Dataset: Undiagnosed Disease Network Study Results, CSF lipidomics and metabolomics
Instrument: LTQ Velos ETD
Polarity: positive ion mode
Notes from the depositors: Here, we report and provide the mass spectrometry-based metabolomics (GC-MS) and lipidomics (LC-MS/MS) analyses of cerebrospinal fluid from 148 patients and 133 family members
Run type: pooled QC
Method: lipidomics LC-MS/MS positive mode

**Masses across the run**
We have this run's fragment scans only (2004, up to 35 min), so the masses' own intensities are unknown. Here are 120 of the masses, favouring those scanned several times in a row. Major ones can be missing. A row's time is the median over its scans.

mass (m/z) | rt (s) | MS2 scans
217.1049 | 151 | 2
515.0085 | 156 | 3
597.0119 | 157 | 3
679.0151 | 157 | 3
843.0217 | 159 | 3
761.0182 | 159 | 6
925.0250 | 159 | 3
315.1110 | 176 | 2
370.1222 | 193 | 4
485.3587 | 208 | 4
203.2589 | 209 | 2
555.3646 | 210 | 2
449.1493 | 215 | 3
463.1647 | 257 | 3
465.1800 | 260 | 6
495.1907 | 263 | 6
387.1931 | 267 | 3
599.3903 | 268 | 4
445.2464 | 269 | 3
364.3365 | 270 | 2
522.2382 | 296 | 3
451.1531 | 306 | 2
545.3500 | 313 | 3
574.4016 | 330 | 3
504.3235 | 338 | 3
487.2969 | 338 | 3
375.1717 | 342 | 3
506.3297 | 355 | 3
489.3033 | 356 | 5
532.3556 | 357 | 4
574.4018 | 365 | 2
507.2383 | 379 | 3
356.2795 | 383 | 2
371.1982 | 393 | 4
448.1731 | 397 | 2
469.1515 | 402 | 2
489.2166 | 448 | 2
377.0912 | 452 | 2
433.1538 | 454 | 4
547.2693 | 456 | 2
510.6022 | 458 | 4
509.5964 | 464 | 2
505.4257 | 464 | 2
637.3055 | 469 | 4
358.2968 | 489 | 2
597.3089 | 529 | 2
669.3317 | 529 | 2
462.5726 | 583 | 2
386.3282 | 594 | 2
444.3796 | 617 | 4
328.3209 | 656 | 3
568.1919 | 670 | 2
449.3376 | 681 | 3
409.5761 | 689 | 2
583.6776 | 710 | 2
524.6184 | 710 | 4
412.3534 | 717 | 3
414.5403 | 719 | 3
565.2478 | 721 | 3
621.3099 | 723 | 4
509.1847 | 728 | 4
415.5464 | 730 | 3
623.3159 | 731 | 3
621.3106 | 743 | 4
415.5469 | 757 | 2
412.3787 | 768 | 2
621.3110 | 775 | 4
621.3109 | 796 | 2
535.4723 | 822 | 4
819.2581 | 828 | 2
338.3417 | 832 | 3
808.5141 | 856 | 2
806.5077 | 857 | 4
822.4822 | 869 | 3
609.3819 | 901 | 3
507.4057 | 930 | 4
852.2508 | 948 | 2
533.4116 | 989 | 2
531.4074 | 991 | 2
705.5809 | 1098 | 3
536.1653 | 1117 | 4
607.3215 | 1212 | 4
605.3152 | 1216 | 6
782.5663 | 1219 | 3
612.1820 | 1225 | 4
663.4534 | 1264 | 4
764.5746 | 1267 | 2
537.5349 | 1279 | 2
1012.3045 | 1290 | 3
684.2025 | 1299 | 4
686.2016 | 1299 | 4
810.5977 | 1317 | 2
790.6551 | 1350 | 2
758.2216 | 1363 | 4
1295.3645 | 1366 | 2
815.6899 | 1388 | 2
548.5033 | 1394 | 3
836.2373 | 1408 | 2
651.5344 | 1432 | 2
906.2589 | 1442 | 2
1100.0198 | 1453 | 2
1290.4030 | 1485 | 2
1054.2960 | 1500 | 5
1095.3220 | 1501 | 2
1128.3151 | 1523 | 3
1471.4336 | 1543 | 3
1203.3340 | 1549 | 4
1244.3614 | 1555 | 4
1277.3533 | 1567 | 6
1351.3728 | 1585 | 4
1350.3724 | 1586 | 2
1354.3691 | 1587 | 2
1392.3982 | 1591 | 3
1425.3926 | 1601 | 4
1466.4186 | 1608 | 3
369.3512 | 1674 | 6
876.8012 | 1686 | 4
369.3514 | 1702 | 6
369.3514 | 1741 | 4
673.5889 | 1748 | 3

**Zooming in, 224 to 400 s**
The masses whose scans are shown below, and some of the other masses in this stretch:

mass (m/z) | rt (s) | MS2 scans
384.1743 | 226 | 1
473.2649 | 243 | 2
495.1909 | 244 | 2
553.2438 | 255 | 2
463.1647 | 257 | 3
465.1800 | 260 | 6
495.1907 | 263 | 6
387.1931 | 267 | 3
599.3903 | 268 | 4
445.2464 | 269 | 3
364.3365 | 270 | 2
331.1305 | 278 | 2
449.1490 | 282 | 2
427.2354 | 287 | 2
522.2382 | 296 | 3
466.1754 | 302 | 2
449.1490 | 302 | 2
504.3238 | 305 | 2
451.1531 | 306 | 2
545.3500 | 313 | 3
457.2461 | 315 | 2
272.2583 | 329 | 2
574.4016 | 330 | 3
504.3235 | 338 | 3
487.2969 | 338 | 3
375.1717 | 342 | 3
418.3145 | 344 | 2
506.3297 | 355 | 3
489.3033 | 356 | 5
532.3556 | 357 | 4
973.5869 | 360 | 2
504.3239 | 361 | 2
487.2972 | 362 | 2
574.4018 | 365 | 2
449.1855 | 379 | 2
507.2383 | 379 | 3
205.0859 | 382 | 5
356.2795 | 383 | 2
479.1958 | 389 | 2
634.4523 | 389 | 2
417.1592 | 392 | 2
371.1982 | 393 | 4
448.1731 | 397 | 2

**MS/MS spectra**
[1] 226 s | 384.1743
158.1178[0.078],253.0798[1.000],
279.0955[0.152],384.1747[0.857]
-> Best structure, with high confidence: Quetiapine, OCCOCCN1CCN(C2=Nc3ccccc3Sc3ccccc32)CC1 (C21H25N3O2S, [M+H]+). Class: Benzothiazepines.
Peaks:
  158.1178: C8H16NO2+
  253.0798: C15H13N2S+
  279.0955: C17H15N2S+
  384.1747: precursor
Ranked candidates for C21H25N3O2S [M+H]+:
  Quetiapine, OCCOCCN1CCN(C2=Nc3ccccc3Sc3ccccc32)CC1, p=0.93
  none of these, p=0.07

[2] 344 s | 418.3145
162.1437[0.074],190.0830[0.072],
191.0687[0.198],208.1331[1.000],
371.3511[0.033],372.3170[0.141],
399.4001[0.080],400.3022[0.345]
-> No confident match or formula.

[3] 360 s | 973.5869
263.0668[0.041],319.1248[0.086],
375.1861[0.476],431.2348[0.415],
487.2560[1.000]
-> Ion formula probably C58H87O8P2+. A better scan would help confirm this.
Peaks:
  375.1861: C18H33O4P2+
  431.2348: C25H36O4P+

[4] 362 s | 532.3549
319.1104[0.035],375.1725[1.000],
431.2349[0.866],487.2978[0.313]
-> Neutral losses: C2H7N to 487.2978. Ranked ion formulas (unconfirmed): C31H51NO4P+, score 0.81. The first would be C31H50NO4P as [M+H]+. If C31H51NO4P+: fragments: 487.2978 C29H44O4P+, 431.2349 C25H36O4P+, 375.1725 C21H28O4P+.

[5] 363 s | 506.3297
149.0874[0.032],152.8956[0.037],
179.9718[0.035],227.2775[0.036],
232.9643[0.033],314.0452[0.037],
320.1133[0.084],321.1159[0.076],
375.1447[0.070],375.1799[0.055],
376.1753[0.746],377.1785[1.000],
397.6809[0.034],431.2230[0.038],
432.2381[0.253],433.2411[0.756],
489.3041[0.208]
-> Ion formula probably C29H47NO4P+. What was isolated is the M+2 isotope of that ion.

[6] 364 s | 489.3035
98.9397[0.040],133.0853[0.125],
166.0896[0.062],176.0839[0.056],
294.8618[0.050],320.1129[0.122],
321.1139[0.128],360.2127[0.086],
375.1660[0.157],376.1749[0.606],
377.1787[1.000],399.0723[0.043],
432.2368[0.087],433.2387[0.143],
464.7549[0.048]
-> Ion formula probably C29H44O4P+. What was isolated is the M+2 isotope of that ion.

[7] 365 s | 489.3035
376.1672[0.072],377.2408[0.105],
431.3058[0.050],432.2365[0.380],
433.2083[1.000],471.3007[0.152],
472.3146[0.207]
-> Ion formula probably C29H44O4P+. What was isolated is the M+2 isotope of that ion.

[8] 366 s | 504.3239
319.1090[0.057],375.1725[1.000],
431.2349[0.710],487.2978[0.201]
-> Ion formula probably C29H47NO4P+.
Peaks:
  319.1090: C17H20O4P+
  375.1725: C21H28O4P+
  431.2349: C25H36O4P+ (C4H11N lost)
  487.2978: C29H44O4P+ (NH3 lost)
Ranked candidates for C29H43O4P [M+NH4]+:
  CC(C)(C)c1cc2c(c(C(C)(C)C)c1)OP(=O)(O)Oc1c(cc(C(C)(C)C)cc1C(C)(C)C)C2, p=0.47
  none of these, p=0.53

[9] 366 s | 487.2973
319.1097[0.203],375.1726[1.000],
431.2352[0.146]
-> [M+H]+ of C29H43O4P; best candidate, uncertain: CC(C)(C)c1cc2c(c(C(C)(C)C)c1)OP(=O)(O)Oc1c(cc(C(C)(C)C)cc1C(C)(C)C)C2.
Peaks:
  319.1097: C17H20O4P+
  375.1726: C21H28O4P+
  431.2352: C25H36O4P+ (C4H8 lost)
Ranked candidates for C29H43O4P [M+H]+:
  CC(C)(C)c1cc2c(c(C(C)(C)C)c1)OP(=O)(O)Oc1c(cc(C(C)(C)C)cc1C(C)(C)C)C2, p=0.54
  CC(C)(C)c1ccc2c(C(C)(C)C)c1Cc1c(C(C)(C)C)ccc(c1C(C)(C)C)OP(=O)(O)O2, p=0.04
  COP1(=O)Oc2c(cc(C(C)(C)C)cc2C(C)(C)C)-c2cc(C(C)(C)C)cc(C(C)(C)C)c2O1, p=0.04
  CC(C)(C)c1cc2c(c(C(C)(C)C)c1)Cc1c(cc(C(C)(C)C)cc1C(C)(C)C)OP(=O)(O)O2, p=0.04
  none of these, p=0.34

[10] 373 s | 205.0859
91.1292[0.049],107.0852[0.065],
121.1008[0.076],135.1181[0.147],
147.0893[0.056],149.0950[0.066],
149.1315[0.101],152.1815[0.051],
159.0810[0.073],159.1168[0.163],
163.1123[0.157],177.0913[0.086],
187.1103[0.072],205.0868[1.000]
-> Ion formula probably C12H13O3+. A better scan would help confirm this.

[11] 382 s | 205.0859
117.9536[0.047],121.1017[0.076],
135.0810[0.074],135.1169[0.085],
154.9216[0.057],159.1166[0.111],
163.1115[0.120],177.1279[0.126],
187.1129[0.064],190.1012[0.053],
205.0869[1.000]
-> Ion formula probably C12H13O3+. A better scan would help confirm this.

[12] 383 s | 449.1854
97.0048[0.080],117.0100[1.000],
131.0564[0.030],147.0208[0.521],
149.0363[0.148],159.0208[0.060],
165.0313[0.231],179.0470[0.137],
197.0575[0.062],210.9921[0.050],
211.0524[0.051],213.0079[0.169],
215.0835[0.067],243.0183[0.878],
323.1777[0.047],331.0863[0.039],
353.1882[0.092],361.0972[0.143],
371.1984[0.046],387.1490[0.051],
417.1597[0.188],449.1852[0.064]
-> Ion formula probably C20H35O7P2+.
Peaks:
  97.0048: CH6O3P+
  147.0208: C5H8O3P+
  149.0363: C5H10O3P+
  159.0208: C6H8O3P+
  165.0313: C5H10O4P+
  179.0470: C6H12O4P+
  210.9921: C5H9O5P2+
  211.0524: C10H12O3P+
  213.0079: C5H11O5P2+
  215.0835: C10H16O3P+
  243.0183: C6H13O6P2+
  323.1777: C18H28O3P+
  353.1882: C19H30O4P+ (CH5O3P lost)
  361.0972: C15H23O6P2+ (C5H12O lost)
  387.1490: C18H29O5P2+ (C2H6O2 lost)
  417.1597: C19H31O6P2+ (CH4O lost)
  449.1852: precursor

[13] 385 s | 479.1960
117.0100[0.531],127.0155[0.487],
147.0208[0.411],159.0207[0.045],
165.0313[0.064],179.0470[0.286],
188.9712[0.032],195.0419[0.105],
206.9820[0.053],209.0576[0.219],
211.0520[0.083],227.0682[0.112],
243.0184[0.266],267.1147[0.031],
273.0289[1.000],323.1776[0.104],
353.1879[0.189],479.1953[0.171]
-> Ion C21H37O8P2+, likely [M+H]+ of C21H36O8P2; structure open.
Peaks:
  127.0155: C2H8O4P+
  147.0208: C5H8O3P+
  159.0207: C6H8O3P+
  165.0313: C5H10O4P+
  179.0470: C6H12O4P+
  195.0419: C6H12O5P+
  206.9820: C2H9O7P2+
  209.0576: C7H14O5P+
  211.0520: C10H12O3P+
  243.0184: C6H13O6P2+
  273.0289: C7H15O7P2+
  323.1776: C18H28O3P+
  353.1879: C19H30O4P+
  479.1953: precursor
Ranked candidates for C21H36O8P2 [M+H]+:
  COP(=O)(OC)OCC1(CO)COP(Oc2ccc(C(C)(C)C)cc2C(C)(C)C)OC1 (in silico), p=0.13
  none of these, p=0.87

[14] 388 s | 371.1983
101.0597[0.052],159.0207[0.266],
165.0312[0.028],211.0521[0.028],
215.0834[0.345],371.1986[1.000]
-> Likely metal adduct ion.

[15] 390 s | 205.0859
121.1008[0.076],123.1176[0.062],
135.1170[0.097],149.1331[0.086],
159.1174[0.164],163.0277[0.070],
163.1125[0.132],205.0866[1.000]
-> Ion formula probably C12H13O3+. A better scan would help confirm this.

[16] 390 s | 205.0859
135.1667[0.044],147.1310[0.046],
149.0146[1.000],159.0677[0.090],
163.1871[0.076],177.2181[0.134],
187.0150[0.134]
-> Ion formula C12H13O3+; adduct and structure open. A better scan would help confirm this. Some main peaks are unassigned, so the spectrum may be mixed.

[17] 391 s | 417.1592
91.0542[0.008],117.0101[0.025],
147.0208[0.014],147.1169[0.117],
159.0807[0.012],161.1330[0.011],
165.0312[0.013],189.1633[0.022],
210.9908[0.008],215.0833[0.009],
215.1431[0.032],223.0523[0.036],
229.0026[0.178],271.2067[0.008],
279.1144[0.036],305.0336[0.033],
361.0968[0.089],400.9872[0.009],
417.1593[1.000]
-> [M+H]+ of C19H30O6P2; best candidate, uncertain: CC(C)(C)c1ccc(OP2OCC3(COP(O)OC3)CO2)c(C(C)(C)C)c1.
Peaks:
  91.0542: C7H7+
  147.0208: C5H8O3P+
  147.1169: C11H15+
  159.0807: C11H11O+
  161.1330: C12H17+
  189.1633: C14H21+
  215.0833: C10H16O3P+
  215.1431: C15H19O+
  223.0523: C11H12O3P+
  229.0026: C5H11O6P2+
  279.1144: C15H20O3P+
  305.0336: C11H15O6P2+
  361.0968: C15H23O6P2+ (C4H8 lost)
  417.1593: precursor
Ranked candidates for C19H30O6P2 [M+H]+:
  CC(C)(C)c1ccc(OP2OCC3(COP(O)OC3)CO2)c(C(C)(C)C)c1, p=0.58
  none of these, p=0.42

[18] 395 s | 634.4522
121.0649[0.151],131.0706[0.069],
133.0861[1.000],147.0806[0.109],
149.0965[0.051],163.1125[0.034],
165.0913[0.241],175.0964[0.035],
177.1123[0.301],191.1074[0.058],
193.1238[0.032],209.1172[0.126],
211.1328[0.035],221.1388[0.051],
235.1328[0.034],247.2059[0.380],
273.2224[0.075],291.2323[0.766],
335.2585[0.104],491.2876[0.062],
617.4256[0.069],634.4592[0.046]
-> [M+NH4]+ of C33H60O10; best candidate, uncertain: Nonoxynol-9, CCCCCCCCCc1ccc(OCCOCCOCCOCCOCCOCCOCCOCCOCCO)cc1. Class: Phenol ethers.
Peaks:
  121.0649: C8H9O+
  131.0706: C6H11O3+
  133.0861: C6H13O3+
  147.0806: C10H11O+
  149.0965: C10H13O+
  165.0913: C10H13O2+
  177.1123: C8H17O4+
  191.1074: C12H15O2+
  209.1172: C12H17O3+
  221.1388: C10H21O5+
  247.2059: C17H27O+
  273.2224: C19H29O+
  291.2323: C19H31O2+
  335.2585: C21H35O3+
  617.4256: C33H61O10+ (NH3 lost)
  634.4592: precursor
Ranked candidates for C33H60O10 [M+NH4]+:
  Nonoxynol-9, CCCCCCCCCc1ccc(OCCOCCOCCOCCOCCOCCOCCOCCOCCO)cc1, p=0.53
  CCC(C)CCC(CC)c1ccc(OCCOCCOCCOCCOCCOCCOCCOCCOCCO)cc1, p=0.07
  CCC(C)CC(C)(CC)c1ccc(OCCOCCOCCOCCOCCOCCOCCOCCOCCO)cc1, p=0.06
  CCCCCCC(C)(C)c1ccc(OCCOCCOCCOCCOCCOCCOCCOCCOCCO)cc1, p=0.05
  none of these, p=0.29

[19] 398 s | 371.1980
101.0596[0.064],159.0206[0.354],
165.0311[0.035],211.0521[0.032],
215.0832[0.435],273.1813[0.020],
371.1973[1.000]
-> Likely metal adduct ion.

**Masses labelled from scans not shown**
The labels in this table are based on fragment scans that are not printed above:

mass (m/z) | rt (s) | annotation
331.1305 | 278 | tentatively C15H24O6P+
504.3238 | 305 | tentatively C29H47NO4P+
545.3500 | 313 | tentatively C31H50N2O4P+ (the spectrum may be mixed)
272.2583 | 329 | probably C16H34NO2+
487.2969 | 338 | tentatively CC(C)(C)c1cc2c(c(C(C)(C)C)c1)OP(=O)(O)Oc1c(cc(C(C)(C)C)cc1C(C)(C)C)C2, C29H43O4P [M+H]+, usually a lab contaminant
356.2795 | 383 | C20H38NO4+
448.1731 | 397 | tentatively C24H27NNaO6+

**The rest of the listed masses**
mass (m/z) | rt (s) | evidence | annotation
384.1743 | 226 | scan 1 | Quetiapine, C21H25N3O2S [M+H]+
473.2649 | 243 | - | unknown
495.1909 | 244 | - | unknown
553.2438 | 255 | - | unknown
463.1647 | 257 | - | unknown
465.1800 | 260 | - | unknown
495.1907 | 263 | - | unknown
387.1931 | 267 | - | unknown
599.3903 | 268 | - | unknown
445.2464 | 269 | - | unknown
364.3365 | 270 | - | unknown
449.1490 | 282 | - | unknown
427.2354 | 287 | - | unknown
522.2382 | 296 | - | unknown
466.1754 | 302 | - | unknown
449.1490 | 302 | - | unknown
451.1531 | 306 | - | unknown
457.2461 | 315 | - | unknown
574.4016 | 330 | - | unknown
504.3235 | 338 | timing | probably [M+NH4]+ of the molecule that gives 487.2969 (C29H43O4P), usually a lab contaminant
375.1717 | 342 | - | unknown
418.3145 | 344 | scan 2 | unknown
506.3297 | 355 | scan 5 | perhaps an isotope peak of C29H47NO4P+
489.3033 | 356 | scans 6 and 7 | perhaps an isotope peak of C29H44O4P+
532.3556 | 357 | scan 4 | unknown
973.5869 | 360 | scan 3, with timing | probably [2M+H]+ of the molecule that gives 487.2972 (C29H43O4P), usually a lab contaminant
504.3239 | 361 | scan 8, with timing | probably [M+NH4]+ of the molecule that gives 487.2972 (C29H43O4P), usually a lab contaminant
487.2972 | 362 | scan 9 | tentatively CC(C)(C)c1cc2c(c(C(C)(C)C)c1)OP(=O)(O)Oc1c(cc(C(C)(C)C)cc1C(C)(C)C)C2, C29H43O4P [M+H]+, usually a lab contaminant
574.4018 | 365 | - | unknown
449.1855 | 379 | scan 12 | tentatively C20H35O7P2+
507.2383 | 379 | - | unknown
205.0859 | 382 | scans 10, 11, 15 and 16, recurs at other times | tentatively C12H13O3+ (perhaps background, or a peak's tail)
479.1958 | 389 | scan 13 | probably C21H36O8P2 [M+H]+
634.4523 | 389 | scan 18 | tentatively Nonoxynol-9, C33H60O10 [M+NH4]+, usually a lab contaminant
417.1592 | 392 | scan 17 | tentatively CC(C)(C)c1ccc(OP2OCC3(COP(O)OC3)CO2)c(C(C)(C)C)c1, C19H30O6P2 [M+H]+, usually a lab contaminant
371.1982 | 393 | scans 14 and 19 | probably a metal adduct ion

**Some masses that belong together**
- At 338 s, 2 masses probably come from one molecule, tentatively CC(C)(C)c1cc2c(c(C(C)(C)C)c1)OP(=O)(O)Oc1c(cc(C(C)(C)C)cc1C(C)(C)C)C2 (C29H43O4P), usually a lab contaminant: 487.2969 [M+H]+ and 504.3235 [M+NH4]+.
- At 362 s, 3 masses probably come from one molecule, tentatively CC(C)(C)c1cc2c(c(C(C)(C)C)c1)OP(=O)(O)Oc1c(cc(C(C)(C)C)cc1C(C)(C)C)C2 (C29H43O4P), usually a lab contaminant: 487.2972 [M+H]+, 504.3239 [M+NH4]+ and 973.5869 [2M+H]+.